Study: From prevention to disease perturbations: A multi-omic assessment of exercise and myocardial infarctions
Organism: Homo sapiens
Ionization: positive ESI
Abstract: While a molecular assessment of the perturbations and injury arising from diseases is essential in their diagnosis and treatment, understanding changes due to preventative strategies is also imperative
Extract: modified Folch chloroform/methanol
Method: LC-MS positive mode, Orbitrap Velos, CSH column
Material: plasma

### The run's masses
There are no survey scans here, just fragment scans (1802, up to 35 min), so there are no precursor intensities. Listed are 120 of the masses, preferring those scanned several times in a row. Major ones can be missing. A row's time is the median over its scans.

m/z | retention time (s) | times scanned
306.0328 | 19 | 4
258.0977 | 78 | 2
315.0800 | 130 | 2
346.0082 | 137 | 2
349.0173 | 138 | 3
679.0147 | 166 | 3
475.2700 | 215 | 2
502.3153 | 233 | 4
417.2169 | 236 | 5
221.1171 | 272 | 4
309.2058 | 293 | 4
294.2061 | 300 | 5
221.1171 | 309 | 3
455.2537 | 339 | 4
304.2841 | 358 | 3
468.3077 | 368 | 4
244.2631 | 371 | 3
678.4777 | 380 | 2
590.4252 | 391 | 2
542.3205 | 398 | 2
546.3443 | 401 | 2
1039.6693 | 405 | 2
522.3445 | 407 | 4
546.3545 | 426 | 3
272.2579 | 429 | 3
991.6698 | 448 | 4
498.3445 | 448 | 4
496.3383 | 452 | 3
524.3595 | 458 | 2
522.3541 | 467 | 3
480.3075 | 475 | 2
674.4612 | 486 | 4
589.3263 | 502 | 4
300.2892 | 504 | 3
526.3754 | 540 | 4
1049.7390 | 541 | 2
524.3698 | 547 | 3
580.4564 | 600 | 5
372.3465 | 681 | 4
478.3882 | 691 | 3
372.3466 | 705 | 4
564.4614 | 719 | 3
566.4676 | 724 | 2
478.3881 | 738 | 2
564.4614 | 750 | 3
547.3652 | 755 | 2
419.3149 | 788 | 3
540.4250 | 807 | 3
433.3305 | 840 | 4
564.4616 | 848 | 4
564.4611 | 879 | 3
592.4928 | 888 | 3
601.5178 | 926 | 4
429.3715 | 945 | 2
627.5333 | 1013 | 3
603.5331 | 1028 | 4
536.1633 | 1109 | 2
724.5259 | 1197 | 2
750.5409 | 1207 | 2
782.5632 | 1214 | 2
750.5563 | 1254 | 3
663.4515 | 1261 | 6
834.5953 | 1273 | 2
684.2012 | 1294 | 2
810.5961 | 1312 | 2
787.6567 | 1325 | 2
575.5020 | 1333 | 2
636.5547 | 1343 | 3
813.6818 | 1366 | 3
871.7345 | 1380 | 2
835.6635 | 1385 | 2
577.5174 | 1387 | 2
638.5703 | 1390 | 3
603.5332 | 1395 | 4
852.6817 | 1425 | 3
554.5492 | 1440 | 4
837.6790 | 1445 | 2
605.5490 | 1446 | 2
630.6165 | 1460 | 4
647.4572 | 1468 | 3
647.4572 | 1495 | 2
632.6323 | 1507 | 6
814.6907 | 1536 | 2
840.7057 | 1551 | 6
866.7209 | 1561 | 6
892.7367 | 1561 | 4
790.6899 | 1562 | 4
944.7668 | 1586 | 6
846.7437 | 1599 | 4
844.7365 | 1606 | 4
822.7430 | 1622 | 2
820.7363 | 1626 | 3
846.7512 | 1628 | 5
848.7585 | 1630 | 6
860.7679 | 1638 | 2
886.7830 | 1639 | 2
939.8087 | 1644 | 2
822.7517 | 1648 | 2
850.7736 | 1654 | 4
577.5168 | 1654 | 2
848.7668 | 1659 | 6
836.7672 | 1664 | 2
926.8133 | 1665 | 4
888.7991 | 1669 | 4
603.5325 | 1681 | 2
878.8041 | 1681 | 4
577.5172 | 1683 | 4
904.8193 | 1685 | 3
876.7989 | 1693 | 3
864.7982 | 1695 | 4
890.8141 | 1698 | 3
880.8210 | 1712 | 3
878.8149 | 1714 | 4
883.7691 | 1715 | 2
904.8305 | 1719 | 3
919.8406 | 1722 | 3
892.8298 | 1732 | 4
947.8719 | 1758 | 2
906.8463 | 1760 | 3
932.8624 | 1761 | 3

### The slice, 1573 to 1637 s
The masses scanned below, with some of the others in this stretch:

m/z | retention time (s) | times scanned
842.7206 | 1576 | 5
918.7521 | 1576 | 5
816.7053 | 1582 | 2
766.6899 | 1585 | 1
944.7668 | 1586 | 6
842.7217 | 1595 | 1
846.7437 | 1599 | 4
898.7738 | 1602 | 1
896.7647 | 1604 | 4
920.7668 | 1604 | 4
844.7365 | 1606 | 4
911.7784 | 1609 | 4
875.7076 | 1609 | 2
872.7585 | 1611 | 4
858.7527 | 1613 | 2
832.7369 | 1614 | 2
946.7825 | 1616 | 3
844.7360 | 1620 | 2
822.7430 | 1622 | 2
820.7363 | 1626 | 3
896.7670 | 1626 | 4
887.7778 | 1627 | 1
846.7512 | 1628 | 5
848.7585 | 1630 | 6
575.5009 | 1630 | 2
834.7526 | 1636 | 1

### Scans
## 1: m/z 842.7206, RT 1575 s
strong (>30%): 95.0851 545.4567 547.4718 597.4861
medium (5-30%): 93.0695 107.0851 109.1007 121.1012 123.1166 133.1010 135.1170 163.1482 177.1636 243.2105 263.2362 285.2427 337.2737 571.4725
[M+NH4]+ of TG 50:5, C53H92O6 (rule-based lipid annotation).
Fragment ions:
597.4861: C39H65O4+
571.4725: C37H63O4+
547.4718: C35H63O4+
545.4567: C35H61O4+
337.2737: C21H37O3+
285.2427: C17H33O3+
263.2362: C18H31O+
243.2105: C18H27+
177.1636: C13H21+
163.1482: C12H19+
135.1170: C10H15+
133.1010: C10H13+
123.1166: C9H15+
121.1012: C9H13+
109.1007: C8H13+
107.0851: C8H11+
95.0851: C7H11+
93.0695: C7H9+

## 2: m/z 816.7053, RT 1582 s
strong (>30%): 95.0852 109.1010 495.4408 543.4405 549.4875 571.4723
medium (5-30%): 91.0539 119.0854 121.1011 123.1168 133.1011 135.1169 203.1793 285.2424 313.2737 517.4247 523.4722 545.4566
triacylglycerol; TG 48:4; C51H90O6; [M+NH4]+.
Fragment ions:
571.4723: C37H63O4+
549.4875: C35H65O4+
545.4566: C35H61O4+
543.4405: C35H59O4+
523.4722: C33H63O4+
517.4247: C33H57O4+
495.4408: C31H59O4+
313.2737: C19H37O3+
285.2424: C17H33O3+
203.1793: C15H23+
135.1169: C10H15+
133.1011: C10H13+
123.1168: C9H15+
121.1011: C9H13+
119.0854: C9H11+
109.1010: C8H13+
95.0852: C7H11+
91.0539: C7H7+

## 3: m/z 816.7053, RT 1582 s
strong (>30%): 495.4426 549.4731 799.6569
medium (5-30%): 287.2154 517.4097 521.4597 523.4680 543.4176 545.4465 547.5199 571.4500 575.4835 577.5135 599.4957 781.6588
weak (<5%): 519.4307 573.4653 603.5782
The ion is C51H94NO6+. Confidence 0.91.
Fragment ions:
549.4731: C34H63NO4+•

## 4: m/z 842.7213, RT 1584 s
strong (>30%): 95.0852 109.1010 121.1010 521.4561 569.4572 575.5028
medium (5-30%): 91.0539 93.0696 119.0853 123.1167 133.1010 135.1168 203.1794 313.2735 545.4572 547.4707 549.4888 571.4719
Lipid: TG 50:5 (C53H92O6, [M+NH4]+).
Fragment ions:
575.5028: C37H67O4+
571.4719: C37H63O4+
569.4572: C37H61O4+
549.4888: C35H65O4+
547.4707: C35H63O4+
545.4572: C35H61O4+
521.4561: C33H61O4+
313.2735: C19H37O3+
203.1794: C15H23+
135.1168: C10H15+
133.1010: C10H13+
123.1167: C9H15+
121.1010: C9H13+
119.0853: C9H11+
109.1010: C8H13+
95.0852: C7H11+
93.0696: C7H9+
91.0539: C7H7+

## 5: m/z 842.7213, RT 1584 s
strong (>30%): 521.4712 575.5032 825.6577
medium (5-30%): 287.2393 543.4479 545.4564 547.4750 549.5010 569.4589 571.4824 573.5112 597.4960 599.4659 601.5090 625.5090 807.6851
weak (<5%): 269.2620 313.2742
Level 3: TG 50:5 | C53H92O6 | [M+NH4]+.
Fragment ions:
807.6851: C53H91O5+ (H2O + NH3 lost)
599.4659: C38H63O5+
575.5032: C37H67O4+
549.5010: C39H65O+
545.4564: C35H61O4+
521.4712: C37H61O+

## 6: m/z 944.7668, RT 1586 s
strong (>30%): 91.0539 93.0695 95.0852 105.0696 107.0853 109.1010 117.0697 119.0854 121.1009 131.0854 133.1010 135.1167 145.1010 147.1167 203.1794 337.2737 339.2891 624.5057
Likely formula C61H98O6 ([M+NH4]+, ion C61H102NO6+). Confidence 0.98.
Fragment ions:
339.2891: C21H39O3+
337.2737: C21H37O3+
203.1794: C15H23+
147.1167: C11H15+
145.1010: C11H13+
135.1167: C10H15+
133.1010: C10H13+
131.0854: C10H11+
121.1009: C9H13+
119.0854: C9H11+
117.0697: C9H9+
109.1010: C8H13+
107.0853: C8H11+
105.0696: C8H9+
95.0852: C7H11+
93.0695: C7H9+
91.0539: C7H7+

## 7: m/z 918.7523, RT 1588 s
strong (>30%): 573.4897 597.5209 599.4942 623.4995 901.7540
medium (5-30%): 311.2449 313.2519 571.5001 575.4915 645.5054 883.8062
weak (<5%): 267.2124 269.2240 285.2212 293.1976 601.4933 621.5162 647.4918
The ion is C59H100NO6+. Confidence 0.98. Class: Glycerolipids.
Fragment ions:
901.7540: C59H99NO5+•
313.2519: C22H33O+

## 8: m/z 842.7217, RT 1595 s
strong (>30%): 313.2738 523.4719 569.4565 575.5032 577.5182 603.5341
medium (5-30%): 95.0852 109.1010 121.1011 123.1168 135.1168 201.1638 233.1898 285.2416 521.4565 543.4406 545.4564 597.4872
[M+NH4]+ of TG 50:5, C53H92O6 (rule-based lipid annotation).
Fragment ions:
603.5341: C39H71O4+
597.4872: C39H65O4+
577.5182: C37H69O4+
575.5032: C37H67O4+
569.4565: C37H61O4+
545.4564: C35H61O4+
543.4406: C35H59O4+
523.4719: C33H63O4+
521.4565: C33H61O4+
313.2738: C19H37O3+
285.2416: C17H33O3+
233.1898: C16H25O+
201.1638: C15H21+
135.1168: C10H15+
123.1168: C9H15+
121.1011: C9H13+
109.1010: C8H13+
95.0852: C7H11+

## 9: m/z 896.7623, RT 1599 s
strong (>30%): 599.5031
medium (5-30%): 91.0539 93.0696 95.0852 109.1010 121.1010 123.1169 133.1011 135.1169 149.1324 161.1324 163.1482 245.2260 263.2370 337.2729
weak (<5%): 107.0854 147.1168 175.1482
Best ion formula, uncertain: C57H102NO6+.
Fragment ions:
599.5031: C39H67O4+
337.2729: C21H37O3+
263.2370: C18H31O+
245.2260: C18H29+
175.1482: C13H19+
163.1482: C12H19+
161.1324: C12H17+
149.1324: C11H17+
147.1168: C11H15+
135.1169: C10H15+
133.1011: C10H13+
123.1169: C9H15+
121.1010: C9H13+
109.1010: C8H13+
107.0854: C8H11+
95.0852: C7H11+
93.0696: C7H9+
91.0539: C7H7+

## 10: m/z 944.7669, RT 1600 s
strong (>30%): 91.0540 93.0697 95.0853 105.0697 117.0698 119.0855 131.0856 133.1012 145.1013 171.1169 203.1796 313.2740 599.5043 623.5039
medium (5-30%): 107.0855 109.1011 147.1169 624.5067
triacylglycerol; TG 58:10; C61H98O6; [M+NH4]+.
Fragment ions:
623.5039: C41H67O4+
599.5043: C39H67O4+
313.2740: C19H37O3+
203.1796: C15H23+
171.1169: C13H15+
147.1169: C11H15+
145.1013: C11H13+
133.1012: C10H13+
131.0856: C10H11+
119.0855: C9H11+
117.0698: C9H9+
109.1011: C8H13+
107.0855: C8H11+
105.0697: C8H9+
95.0853: C7H11+
93.0697: C7H9+
91.0540: C7H7+

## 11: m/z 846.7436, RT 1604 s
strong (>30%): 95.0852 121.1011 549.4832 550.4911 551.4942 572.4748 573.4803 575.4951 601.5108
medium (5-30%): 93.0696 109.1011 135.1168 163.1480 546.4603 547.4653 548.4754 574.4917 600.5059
The ion is C53H98NO6+. What was isolated is the M+2 isotope of that ion.

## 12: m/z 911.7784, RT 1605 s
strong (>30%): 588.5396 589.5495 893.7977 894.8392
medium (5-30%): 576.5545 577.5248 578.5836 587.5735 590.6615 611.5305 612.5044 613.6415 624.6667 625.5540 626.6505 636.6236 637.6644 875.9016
The ion is C57H103N2O6+. Another ion of the same compound would help confirm this.

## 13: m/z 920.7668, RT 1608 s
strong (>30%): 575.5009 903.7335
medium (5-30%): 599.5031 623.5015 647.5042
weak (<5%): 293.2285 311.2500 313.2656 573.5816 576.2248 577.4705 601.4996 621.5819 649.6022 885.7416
Likely formula C59H98O6 ([M+NH4]+, ion C59H102NO6+). Confidence 0.92. Class: Glycerolipids.
Fragment ions:
647.5042: C43H67O4+
623.5015: C41H67O4+
599.5031: C39H67O4+
575.5009: C37H67O4+

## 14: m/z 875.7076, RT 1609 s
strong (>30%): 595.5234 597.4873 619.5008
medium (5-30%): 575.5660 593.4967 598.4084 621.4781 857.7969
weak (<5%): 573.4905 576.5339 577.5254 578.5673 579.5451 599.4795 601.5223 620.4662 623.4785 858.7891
Likely formula C55H96O6 ([M+Na]+, ion C55H96NaO6+). A better scan would help confirm this. Confidence 0.91.
Fragment ions:
599.4795: C40H64NaO2+

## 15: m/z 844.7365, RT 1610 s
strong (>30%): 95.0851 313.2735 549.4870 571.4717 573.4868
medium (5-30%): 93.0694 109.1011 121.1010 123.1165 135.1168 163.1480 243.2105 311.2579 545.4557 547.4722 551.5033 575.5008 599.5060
triacylglycerol; TG 50:4; C53H94O6; [M+NH4]+.
Fragment ions:
575.5008: C37H67O4+
573.4868: C37H65O4+
571.4717: C37H63O4+
551.5033: C35H67O4+
549.4870: C35H65O4+
547.4722: C35H63O4+
545.4557: C35H61O4+
313.2735: C19H37O3+
311.2579: C19H35O3+
243.2105: C18H27+
163.1480: C12H19+
135.1168: C10H15+
123.1165: C9H15+
121.1010: C9H13+
109.1011: C8H13+
95.0851: C7H11+
93.0694: C7H9+

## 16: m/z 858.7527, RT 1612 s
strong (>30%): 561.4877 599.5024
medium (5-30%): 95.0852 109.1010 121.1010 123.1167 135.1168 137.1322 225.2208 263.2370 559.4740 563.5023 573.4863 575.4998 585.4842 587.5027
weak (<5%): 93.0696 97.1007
triacylglycerol; TG 51:4; C54H96O6; [M+NH4]+.
Fragment ions:
599.5024: C39H67O4+
587.5027: C38H67O4+
573.4863: C37H65O4+
563.5023: C36H67O4+
561.4877: C36H65O4+
559.4740: C36H63O4+
263.2370: C18H31O+
225.2208: C15H29O+
137.1322: C10H17+
135.1168: C10H15+
123.1167: C9H15+
121.1010: C9H13+
109.1010: C8H13+
97.1007: C7H13+
95.0852: C7H11+
93.0696: C7H9+

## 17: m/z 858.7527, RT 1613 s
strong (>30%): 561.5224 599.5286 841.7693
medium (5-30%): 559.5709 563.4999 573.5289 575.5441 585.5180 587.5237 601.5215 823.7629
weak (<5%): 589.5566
Best ion formula, uncertain: C54H100NO6+.

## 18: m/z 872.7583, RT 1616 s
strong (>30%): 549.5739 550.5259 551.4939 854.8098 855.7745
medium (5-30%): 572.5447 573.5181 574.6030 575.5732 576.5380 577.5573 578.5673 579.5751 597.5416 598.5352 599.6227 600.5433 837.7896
Best ion formula, uncertain: C55H100NO6+. What was isolated is the M+2 isotope of that ion.

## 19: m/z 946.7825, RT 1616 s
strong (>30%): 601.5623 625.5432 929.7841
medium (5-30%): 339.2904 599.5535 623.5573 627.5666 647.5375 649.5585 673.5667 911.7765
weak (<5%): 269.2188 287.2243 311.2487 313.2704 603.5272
The ion is C61H104NO6+. A better scan would help confirm this. Confidence 0.98.
Fragment ions:
929.7841: C61H103NO5+•
647.5375: C44H71O3+
625.5432: C41H71NO3+•
623.5573: C46H71+
599.5535: C44H71+
339.2904: C21H39O3+

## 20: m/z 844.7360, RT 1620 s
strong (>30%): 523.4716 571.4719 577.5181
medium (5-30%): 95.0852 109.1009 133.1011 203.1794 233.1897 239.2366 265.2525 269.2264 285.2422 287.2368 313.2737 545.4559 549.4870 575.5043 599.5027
triacylglycerol; TG 50:4; C53H94O6; [M+NH4]+.
Fragment ions:
599.5027: C39H67O4+
577.5181: C37H69O4+
575.5043: C37H67O4+
571.4719: C37H63O4+
549.4870: C35H65O4+
545.4559: C35H61O4+
523.4716: C33H63O4+
313.2737: C19H37O3+
287.2368: C20H31O+
285.2422: C17H33O3+
269.2264: C20H29+
265.2525: C18H33O+
239.2366: C16H31O+
233.1897: C16H25O+
203.1794: C15H23+
133.1011: C10H13+
109.1009: C8H13+
95.0852: C7H11+

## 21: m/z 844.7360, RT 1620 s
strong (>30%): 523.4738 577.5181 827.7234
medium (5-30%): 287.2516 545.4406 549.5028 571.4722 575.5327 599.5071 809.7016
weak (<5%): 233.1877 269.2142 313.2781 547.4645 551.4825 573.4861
The ion is C53H98NO6+. Confidence 0.98. Class: Glycerolipids. A better scan would help confirm this.
Fragment ions:
809.7016: C53H93O5+ (H2O + NH3 lost)
577.5181: C37H69O4+
573.4861: C37H65O4+
571.4722: C37H63O4+

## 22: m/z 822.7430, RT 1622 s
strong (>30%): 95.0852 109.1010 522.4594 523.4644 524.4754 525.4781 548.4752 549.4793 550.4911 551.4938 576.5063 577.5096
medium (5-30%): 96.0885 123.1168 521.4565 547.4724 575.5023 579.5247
The ion is C51H98NO6+. What was isolated is the M+2 isotope of that ion.

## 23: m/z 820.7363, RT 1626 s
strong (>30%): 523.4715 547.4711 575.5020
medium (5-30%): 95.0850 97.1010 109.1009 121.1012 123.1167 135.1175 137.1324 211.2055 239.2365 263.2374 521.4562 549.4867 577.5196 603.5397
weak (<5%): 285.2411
[M+NH4]+ of TG 48:2, C51H94O6 (rule-based lipid annotation).
Fragment ions:
577.5196: C37H69O4+
575.5020: C37H67O4+
549.4867: C35H65O4+
547.4711: C35H63O4+
523.4715: C33H63O4+
521.4562: C33H61O4+
285.2411: C17H33O3+
263.2374: C18H31O+
239.2365: C16H31O+
211.2055: C14H27O+
137.1324: C10H17+
135.1175: C10H15+
123.1167: C9H15+
121.1012: C9H13+
109.1009: C8H13+
97.1010: C7H13+
95.0850: C7H11+

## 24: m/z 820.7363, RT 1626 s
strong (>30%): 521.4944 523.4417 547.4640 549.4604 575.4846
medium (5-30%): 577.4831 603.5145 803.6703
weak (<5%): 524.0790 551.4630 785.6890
Best ion formula, uncertain: C51H98NO6+. Some main peaks are unassigned, so the spectrum may be mixed.

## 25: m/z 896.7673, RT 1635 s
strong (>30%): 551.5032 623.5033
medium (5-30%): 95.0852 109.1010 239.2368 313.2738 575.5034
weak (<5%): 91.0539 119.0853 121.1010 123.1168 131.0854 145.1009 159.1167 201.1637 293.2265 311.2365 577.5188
Level 3: TG 54:6 | C57H98O6 | [M+NH4]+. Only the total of carbons and double bonds is known.
Fragment ions:
623.5033: C41H67O4+
577.5188: C37H69O4+
575.5034: C37H67O4+
551.5032: C35H67O4+
313.2738: C19H37O3+
311.2365: C22H31O+
293.2265: C22H29+
239.2368: C16H31O+
131.0854: C10H11+
123.1168: C9H15+
109.1010: C8H13+
95.0852: C7H11+

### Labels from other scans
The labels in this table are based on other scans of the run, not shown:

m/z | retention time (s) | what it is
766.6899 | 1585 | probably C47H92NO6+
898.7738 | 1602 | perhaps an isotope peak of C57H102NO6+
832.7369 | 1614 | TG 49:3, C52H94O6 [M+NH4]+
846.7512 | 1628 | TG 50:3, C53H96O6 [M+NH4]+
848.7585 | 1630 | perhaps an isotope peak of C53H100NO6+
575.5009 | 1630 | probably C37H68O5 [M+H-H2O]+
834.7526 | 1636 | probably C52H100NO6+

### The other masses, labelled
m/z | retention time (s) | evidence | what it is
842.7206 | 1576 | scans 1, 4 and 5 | TG 50:5, C53H92O6 [M+NH4]+
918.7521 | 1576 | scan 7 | C59H100NO6+
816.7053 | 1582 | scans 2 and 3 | TG 48:4, C51H90O6 [M+NH4]+
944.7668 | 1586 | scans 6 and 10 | TG 58:10, C61H98O6 [M+NH4]+
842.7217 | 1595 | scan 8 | TG 50:5, C53H92O6 [M+NH4]+
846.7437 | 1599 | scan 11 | perhaps an isotope peak of C53H98NO6+
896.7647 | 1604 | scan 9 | tentatively C57H102NO6+
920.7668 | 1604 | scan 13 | probably C59H98O6 [M+NH4]+
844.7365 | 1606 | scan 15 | TG 50:4, C53H94O6 [M+NH4]+
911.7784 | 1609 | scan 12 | probably C57H103N2O6+
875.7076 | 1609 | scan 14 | probably C55H96O6 [M+Na]+
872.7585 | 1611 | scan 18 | perhaps an isotope peak of C55H100NO6+
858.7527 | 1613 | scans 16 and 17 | TG 51:4, C54H96O6 [M+NH4]+
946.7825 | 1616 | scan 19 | probably C61H104NO6+
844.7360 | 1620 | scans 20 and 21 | TG 50:4, C53H94O6 [M+NH4]+
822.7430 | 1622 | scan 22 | perhaps an isotope peak of C51H98NO6+
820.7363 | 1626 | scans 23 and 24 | TG 48:2, C51H94O6 [M+NH4]+
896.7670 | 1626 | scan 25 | TG 54:6, C57H98O6 [M+NH4]+
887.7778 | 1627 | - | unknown